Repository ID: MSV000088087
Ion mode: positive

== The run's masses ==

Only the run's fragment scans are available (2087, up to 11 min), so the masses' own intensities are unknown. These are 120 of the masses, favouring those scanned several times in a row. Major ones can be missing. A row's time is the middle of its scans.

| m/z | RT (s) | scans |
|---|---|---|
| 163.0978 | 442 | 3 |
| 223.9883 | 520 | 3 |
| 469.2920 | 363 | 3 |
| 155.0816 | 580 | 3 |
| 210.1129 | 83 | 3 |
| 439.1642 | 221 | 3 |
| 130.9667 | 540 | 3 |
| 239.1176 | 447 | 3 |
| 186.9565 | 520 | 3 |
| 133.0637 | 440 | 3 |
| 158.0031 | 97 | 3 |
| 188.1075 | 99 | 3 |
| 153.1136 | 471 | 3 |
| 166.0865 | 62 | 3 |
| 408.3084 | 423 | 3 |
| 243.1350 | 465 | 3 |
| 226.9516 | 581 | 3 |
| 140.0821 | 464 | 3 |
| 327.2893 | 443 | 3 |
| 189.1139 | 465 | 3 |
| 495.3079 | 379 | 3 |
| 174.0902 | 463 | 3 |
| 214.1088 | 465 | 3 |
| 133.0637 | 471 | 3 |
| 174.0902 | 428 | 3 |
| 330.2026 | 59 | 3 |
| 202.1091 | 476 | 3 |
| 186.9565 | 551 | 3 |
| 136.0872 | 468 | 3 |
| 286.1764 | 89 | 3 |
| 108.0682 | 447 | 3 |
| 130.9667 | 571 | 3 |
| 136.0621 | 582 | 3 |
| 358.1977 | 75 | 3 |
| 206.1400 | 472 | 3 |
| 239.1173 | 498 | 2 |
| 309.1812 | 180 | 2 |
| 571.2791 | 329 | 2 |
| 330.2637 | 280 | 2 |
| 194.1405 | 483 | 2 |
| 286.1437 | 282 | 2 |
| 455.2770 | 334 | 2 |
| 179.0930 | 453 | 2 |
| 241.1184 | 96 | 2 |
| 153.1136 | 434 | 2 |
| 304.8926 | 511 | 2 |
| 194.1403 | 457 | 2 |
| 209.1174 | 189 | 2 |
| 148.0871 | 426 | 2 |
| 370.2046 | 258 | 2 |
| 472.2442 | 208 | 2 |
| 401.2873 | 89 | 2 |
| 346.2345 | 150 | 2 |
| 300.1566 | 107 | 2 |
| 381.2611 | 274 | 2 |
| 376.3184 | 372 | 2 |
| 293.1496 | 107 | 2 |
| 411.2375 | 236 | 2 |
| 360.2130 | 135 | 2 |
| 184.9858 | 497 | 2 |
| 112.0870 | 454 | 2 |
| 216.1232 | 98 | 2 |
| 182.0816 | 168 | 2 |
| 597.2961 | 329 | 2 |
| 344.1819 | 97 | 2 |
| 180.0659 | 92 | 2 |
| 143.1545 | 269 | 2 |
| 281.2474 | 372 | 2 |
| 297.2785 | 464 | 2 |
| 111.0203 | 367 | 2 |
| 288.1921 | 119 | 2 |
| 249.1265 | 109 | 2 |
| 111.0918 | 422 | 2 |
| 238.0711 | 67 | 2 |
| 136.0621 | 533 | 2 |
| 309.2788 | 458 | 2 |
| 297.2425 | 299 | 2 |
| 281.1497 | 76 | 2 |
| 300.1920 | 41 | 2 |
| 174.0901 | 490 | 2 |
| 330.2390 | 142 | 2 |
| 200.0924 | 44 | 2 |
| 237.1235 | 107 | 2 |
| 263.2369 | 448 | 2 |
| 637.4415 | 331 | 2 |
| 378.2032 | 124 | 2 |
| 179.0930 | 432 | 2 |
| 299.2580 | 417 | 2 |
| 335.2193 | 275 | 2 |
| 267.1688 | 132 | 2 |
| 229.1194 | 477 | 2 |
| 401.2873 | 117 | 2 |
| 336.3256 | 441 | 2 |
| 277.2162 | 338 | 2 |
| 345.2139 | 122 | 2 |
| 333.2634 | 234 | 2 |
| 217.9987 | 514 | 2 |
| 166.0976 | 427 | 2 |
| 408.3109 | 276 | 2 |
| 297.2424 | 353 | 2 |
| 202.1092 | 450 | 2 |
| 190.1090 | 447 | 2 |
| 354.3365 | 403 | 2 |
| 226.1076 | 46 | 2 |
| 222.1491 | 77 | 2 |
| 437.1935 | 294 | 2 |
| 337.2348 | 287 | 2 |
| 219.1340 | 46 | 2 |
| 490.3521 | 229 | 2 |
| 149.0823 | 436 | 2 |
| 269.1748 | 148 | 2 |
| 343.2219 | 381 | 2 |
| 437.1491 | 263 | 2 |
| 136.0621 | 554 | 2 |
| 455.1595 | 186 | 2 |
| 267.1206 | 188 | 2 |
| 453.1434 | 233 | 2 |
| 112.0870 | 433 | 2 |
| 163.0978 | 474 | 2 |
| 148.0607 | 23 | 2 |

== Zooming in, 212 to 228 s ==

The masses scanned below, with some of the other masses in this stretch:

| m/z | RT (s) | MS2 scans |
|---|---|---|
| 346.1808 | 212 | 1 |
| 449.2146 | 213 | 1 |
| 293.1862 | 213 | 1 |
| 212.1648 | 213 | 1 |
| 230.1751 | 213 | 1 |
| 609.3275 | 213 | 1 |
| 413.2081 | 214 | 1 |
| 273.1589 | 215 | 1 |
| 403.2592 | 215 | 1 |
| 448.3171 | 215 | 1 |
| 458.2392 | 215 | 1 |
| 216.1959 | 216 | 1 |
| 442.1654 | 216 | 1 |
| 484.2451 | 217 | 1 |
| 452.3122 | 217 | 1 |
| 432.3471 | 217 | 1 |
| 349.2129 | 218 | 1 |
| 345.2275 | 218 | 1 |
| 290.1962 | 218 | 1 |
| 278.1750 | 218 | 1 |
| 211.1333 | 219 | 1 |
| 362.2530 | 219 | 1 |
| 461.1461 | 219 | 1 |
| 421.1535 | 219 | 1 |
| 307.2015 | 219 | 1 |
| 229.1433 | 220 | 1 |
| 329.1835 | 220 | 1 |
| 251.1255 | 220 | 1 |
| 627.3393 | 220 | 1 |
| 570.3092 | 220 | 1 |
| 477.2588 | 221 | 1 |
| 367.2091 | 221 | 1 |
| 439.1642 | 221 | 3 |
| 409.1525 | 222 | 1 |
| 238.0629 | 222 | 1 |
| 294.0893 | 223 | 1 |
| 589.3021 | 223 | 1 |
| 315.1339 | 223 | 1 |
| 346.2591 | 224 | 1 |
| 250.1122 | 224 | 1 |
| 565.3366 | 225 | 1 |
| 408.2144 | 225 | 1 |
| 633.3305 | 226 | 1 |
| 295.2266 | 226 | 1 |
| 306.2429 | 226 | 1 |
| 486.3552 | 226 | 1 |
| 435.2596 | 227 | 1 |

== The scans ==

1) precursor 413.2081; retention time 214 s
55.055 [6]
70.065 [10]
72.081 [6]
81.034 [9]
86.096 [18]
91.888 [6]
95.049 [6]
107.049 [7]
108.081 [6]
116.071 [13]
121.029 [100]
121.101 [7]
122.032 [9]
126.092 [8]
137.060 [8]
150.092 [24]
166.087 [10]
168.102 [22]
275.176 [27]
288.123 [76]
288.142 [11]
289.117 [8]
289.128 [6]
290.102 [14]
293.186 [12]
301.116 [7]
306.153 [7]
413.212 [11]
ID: Best ion formula, uncertain: C23H29N2O5+. A better scan would help confirm this.

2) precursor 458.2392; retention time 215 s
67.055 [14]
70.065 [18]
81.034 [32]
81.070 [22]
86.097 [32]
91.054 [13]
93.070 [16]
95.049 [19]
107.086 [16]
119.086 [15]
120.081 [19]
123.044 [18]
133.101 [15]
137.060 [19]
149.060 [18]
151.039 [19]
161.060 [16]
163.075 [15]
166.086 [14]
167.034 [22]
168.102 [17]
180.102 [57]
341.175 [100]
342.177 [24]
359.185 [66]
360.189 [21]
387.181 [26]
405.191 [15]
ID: Ranked ion formulas (unconfirmed): C22H36NO9+, score 0.54. Low-mass fragments fit 137.060 C8H9O2+, 120.081 C8H10N+, 86.097 C5H12N+, 81.070 C6H9+, 81.034 C5H5O+. Possible markers: 120.081 (phenylalanine immonium), 86.097 (leucine or isoleucine immonium).

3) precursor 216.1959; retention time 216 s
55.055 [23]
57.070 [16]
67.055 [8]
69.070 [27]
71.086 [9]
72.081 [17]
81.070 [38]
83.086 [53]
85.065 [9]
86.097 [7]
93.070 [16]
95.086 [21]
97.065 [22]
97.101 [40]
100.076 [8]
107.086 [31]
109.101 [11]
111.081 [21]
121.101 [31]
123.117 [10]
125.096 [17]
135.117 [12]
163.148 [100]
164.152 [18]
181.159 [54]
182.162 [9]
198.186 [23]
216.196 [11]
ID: Composition C12H26NO2+; not identified further.

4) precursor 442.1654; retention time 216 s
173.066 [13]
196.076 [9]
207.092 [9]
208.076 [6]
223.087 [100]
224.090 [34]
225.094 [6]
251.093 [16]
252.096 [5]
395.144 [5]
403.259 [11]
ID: No annotation.

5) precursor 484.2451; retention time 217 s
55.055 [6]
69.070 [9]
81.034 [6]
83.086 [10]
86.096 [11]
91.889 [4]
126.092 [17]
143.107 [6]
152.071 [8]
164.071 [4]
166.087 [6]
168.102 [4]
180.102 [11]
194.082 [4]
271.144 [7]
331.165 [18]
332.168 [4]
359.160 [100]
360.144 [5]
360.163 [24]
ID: Composition C26H34N3O6+; not identified further. May be an in-source fragment.

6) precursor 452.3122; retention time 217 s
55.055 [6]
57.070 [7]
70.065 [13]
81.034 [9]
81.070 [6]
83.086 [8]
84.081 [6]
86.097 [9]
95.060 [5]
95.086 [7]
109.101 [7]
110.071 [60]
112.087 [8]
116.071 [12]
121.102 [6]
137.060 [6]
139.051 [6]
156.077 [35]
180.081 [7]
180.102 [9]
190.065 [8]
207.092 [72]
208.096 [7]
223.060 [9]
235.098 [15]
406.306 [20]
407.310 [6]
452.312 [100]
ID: Best ion formula, uncertain: C24H42N3O5+.
Ranked candidates for C24H41N3O5 [M+H]+:
- O=C(O)CCCCCCCCCCCCCCCCC(=O)NC(Cc1cnc[nH]1)C(=O)O (in silico): 0.11
- none of these: 0.89

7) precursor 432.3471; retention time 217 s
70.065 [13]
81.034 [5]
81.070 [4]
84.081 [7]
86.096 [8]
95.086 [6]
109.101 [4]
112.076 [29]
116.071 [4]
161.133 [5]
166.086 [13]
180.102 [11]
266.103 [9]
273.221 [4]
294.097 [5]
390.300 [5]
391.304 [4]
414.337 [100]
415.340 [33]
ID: Likely formula C27H45NO3 ([M+H]+, ion C27H46NO3+).

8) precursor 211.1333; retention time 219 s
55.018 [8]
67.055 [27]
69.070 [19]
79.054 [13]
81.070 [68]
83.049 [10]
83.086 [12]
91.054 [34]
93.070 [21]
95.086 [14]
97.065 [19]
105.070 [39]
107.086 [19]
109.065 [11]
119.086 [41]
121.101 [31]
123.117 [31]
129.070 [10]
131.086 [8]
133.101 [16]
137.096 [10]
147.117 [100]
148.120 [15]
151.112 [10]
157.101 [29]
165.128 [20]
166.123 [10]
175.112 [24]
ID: Composition C12H19O3+; not identified further.

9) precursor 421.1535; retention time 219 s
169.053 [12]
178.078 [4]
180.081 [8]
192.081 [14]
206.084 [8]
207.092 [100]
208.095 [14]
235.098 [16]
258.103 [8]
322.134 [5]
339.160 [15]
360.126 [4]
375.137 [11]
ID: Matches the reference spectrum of Losartan Carboxaldehyde. Formula C22H21ClN6O, ion [M+H]+, structure CCCCc1nc(Cl)c(C=O)n1Cc1ccc(-c2ccccc2-c2nn[nH]n2)cc1.

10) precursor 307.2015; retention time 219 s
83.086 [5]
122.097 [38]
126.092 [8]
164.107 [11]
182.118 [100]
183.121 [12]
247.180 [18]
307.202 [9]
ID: Best ion formula, uncertain: C17H27N2O3+.

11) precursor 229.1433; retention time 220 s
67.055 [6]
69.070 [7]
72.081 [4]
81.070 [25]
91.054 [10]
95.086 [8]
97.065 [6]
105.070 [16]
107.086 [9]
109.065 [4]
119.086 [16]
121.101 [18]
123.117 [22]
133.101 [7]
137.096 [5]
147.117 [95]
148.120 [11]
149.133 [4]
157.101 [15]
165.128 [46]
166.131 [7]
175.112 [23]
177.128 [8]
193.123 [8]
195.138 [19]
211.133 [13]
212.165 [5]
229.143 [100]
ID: [M+H]+ of C12H20O4. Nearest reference: FA 12:2;O2; the fit is partial.

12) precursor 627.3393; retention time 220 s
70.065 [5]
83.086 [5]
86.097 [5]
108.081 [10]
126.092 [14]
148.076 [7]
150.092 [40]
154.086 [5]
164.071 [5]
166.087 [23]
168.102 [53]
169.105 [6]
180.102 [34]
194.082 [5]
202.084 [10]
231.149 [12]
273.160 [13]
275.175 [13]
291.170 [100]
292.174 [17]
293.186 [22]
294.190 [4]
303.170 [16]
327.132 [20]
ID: Composition C33H47N4O8+; not identified further.

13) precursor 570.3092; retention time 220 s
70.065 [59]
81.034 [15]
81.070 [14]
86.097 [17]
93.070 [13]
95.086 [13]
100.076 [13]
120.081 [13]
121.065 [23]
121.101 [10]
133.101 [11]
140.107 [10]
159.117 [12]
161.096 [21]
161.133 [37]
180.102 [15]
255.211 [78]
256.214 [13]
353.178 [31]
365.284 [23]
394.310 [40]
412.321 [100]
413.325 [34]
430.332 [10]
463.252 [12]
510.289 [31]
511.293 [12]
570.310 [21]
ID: Likely formula C29H47NO8S ([M+H]+, ion C29H48NO8S+). Likely class: Steroids and steroid derivatives.

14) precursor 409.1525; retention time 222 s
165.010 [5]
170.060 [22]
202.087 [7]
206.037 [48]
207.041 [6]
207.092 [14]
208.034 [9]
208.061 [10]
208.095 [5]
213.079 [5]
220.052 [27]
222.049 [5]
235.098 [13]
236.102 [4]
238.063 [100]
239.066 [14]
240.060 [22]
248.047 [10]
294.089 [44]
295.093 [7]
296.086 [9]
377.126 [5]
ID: C20H25ClN2O5, seen as [M+H]+; assigned to amlodipine, CCOC(=O)C1=C(COCCN)NC(C)=C(C(=O)OC)C1c1ccccc1Cl.
Ranked candidates for C20H25ClN2O5 [M+H]+:
- amlodipine, CCOC(=O)C1=C(COCCN)NC(C)=C(C(=O)OC)C1c1ccccc1Cl: 0.99
- none of these: 0.01

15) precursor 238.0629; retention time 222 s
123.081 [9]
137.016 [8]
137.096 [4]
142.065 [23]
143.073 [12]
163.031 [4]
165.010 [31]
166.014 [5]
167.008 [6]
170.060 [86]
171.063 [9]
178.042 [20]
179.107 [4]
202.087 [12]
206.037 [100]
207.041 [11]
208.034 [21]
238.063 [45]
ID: Likely formula C12H12ClNO2 ([M+H]+, ion C12H13ClNO2+).

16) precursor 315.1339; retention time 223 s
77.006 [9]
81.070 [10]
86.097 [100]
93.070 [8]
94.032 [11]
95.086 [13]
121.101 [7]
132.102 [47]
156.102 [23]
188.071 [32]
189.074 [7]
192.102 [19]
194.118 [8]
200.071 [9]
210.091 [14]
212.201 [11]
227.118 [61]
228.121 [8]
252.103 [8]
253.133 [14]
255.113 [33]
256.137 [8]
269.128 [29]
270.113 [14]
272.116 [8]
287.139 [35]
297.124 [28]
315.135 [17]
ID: Likely formula C17H18N2O4 ([M+H]+, ion C17H19N2O4+).

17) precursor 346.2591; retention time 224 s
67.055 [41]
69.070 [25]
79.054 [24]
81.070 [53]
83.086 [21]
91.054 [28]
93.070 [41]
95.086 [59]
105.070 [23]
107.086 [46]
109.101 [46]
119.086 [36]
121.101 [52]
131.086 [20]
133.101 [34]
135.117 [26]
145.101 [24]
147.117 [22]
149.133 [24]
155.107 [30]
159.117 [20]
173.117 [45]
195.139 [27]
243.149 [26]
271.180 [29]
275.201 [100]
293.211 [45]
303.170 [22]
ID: Likely formula C18H32O5 ([M+NH4]+, ion C18H36NO5+).

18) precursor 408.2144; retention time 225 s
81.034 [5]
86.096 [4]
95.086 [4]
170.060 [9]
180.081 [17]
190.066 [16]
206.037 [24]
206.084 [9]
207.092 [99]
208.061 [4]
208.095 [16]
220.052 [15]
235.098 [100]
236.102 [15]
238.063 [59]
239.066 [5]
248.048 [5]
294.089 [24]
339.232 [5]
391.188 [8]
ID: Likely formula C21H22N6O2 ([M+NH4]+, ion C21H26N7O2+).

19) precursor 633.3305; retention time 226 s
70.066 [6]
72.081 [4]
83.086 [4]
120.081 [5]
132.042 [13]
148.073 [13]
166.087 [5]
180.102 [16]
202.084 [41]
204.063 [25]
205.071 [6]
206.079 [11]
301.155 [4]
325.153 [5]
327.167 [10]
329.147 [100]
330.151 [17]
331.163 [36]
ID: Low-mass fragments fit 166.087 C9H12NO2+, 120.081 C8H10N+, 70.066 C4H8N+.

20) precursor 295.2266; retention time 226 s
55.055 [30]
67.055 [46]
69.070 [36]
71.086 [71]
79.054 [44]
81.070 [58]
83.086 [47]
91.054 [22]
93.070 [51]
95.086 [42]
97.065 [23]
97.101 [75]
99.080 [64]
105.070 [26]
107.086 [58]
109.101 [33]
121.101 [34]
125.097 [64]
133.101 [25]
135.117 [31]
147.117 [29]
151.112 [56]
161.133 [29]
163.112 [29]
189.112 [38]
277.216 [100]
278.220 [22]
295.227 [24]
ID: Composition C18H31O3+; not identified further.

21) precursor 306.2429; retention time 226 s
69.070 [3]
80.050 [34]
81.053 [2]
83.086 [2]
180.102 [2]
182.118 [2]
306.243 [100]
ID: Composition C19H32NO2+; not identified further.

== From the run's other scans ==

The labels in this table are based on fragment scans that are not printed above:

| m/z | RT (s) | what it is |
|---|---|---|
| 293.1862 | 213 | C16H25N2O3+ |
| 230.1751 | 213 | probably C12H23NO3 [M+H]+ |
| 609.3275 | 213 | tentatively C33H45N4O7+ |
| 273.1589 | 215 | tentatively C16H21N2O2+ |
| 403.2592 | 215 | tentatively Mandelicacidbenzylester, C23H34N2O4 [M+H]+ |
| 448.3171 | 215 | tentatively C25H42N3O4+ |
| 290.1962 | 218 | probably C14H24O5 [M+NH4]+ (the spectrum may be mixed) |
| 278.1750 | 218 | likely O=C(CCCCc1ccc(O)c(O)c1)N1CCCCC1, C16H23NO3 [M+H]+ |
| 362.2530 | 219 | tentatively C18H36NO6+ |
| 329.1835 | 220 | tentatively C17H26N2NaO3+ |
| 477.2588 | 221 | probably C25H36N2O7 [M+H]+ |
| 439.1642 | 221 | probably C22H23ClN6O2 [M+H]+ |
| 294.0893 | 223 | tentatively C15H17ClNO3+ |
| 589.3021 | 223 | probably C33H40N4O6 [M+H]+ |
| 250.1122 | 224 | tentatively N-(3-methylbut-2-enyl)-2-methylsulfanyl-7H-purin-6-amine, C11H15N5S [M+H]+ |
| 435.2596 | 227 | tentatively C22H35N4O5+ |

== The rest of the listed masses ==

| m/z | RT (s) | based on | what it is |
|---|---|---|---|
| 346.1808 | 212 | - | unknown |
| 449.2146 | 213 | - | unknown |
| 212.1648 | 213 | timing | probably [M+H-H2O]+ of the molecule that gives 230.1751 (C12H23NO3) |
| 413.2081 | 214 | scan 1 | tentatively C23H29N2O5+ |
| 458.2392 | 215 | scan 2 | unknown |
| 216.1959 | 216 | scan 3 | C12H26NO2+ |
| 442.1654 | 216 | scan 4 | unknown |
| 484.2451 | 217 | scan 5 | C26H34N3O6+ |
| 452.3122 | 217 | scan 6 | tentatively C24H42N3O5+ |
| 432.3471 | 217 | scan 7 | probably C27H45NO3 [M+H]+ |
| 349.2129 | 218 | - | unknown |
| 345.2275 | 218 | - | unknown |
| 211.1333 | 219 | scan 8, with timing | probably [M+H-H2O]+ of the molecule that gives 229.1433 (tentatively FA 12:2;O2 or an isomer) |
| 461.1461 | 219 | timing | probably [M+Na]+ of the molecule that gives 439.1642 (C22H23ClN6O2) |
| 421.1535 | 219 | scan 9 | putatively Losartan Carboxaldehyde, C22H21ClN6O [M+H]+ |
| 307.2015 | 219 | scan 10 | tentatively C17H27N2O3+ |
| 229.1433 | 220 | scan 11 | tentatively FA 12:2;O2 or an isomer, C12H20O4 [M+H]+ |
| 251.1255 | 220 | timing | probably [M+Na]+ of the molecule that gives 229.1433 (tentatively FA 12:2;O2 or an isomer) |
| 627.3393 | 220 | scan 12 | C33H47N4O8+ |
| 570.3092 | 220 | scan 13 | probably C29H47NO8S [M+H]+ |
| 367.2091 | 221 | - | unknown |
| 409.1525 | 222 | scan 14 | amlodipine, C20H25ClN2O5 [M+H]+ |
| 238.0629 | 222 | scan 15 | probably C12H12ClNO2 [M+H]+ |
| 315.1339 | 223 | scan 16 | probably C17H18N2O4 [M+H]+ |
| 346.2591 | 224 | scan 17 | probably C18H32O5 [M+NH4]+ |
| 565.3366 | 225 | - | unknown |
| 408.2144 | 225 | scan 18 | probably C21H22N6O2 [M+NH4]+ |
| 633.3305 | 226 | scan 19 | unknown |
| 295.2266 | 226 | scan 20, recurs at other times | C18H31O3+ (perhaps background, or a peak's tail) |
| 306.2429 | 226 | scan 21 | C19H32NO2+ |
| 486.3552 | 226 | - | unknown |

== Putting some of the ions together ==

- At 213 s, 2 masses probably come from one molecule, C12H23NO3: 230.1751 [M+H]+ and 212.1648 [M+H-H2O]+.
- At 220 s, 3 masses probably come from one molecule, tentatively FA 12:2;O2 or an isomer (C12H20O4): 229.1433 [M+H]+, 251.1255 [M+Na]+ and 211.1333 [M+H-H2O]+.
- At 221 s, 2 masses probably come from one molecule, C22H23ClN6O2: 439.1642 [M+H]+ and 461.1461 [M+Na]+.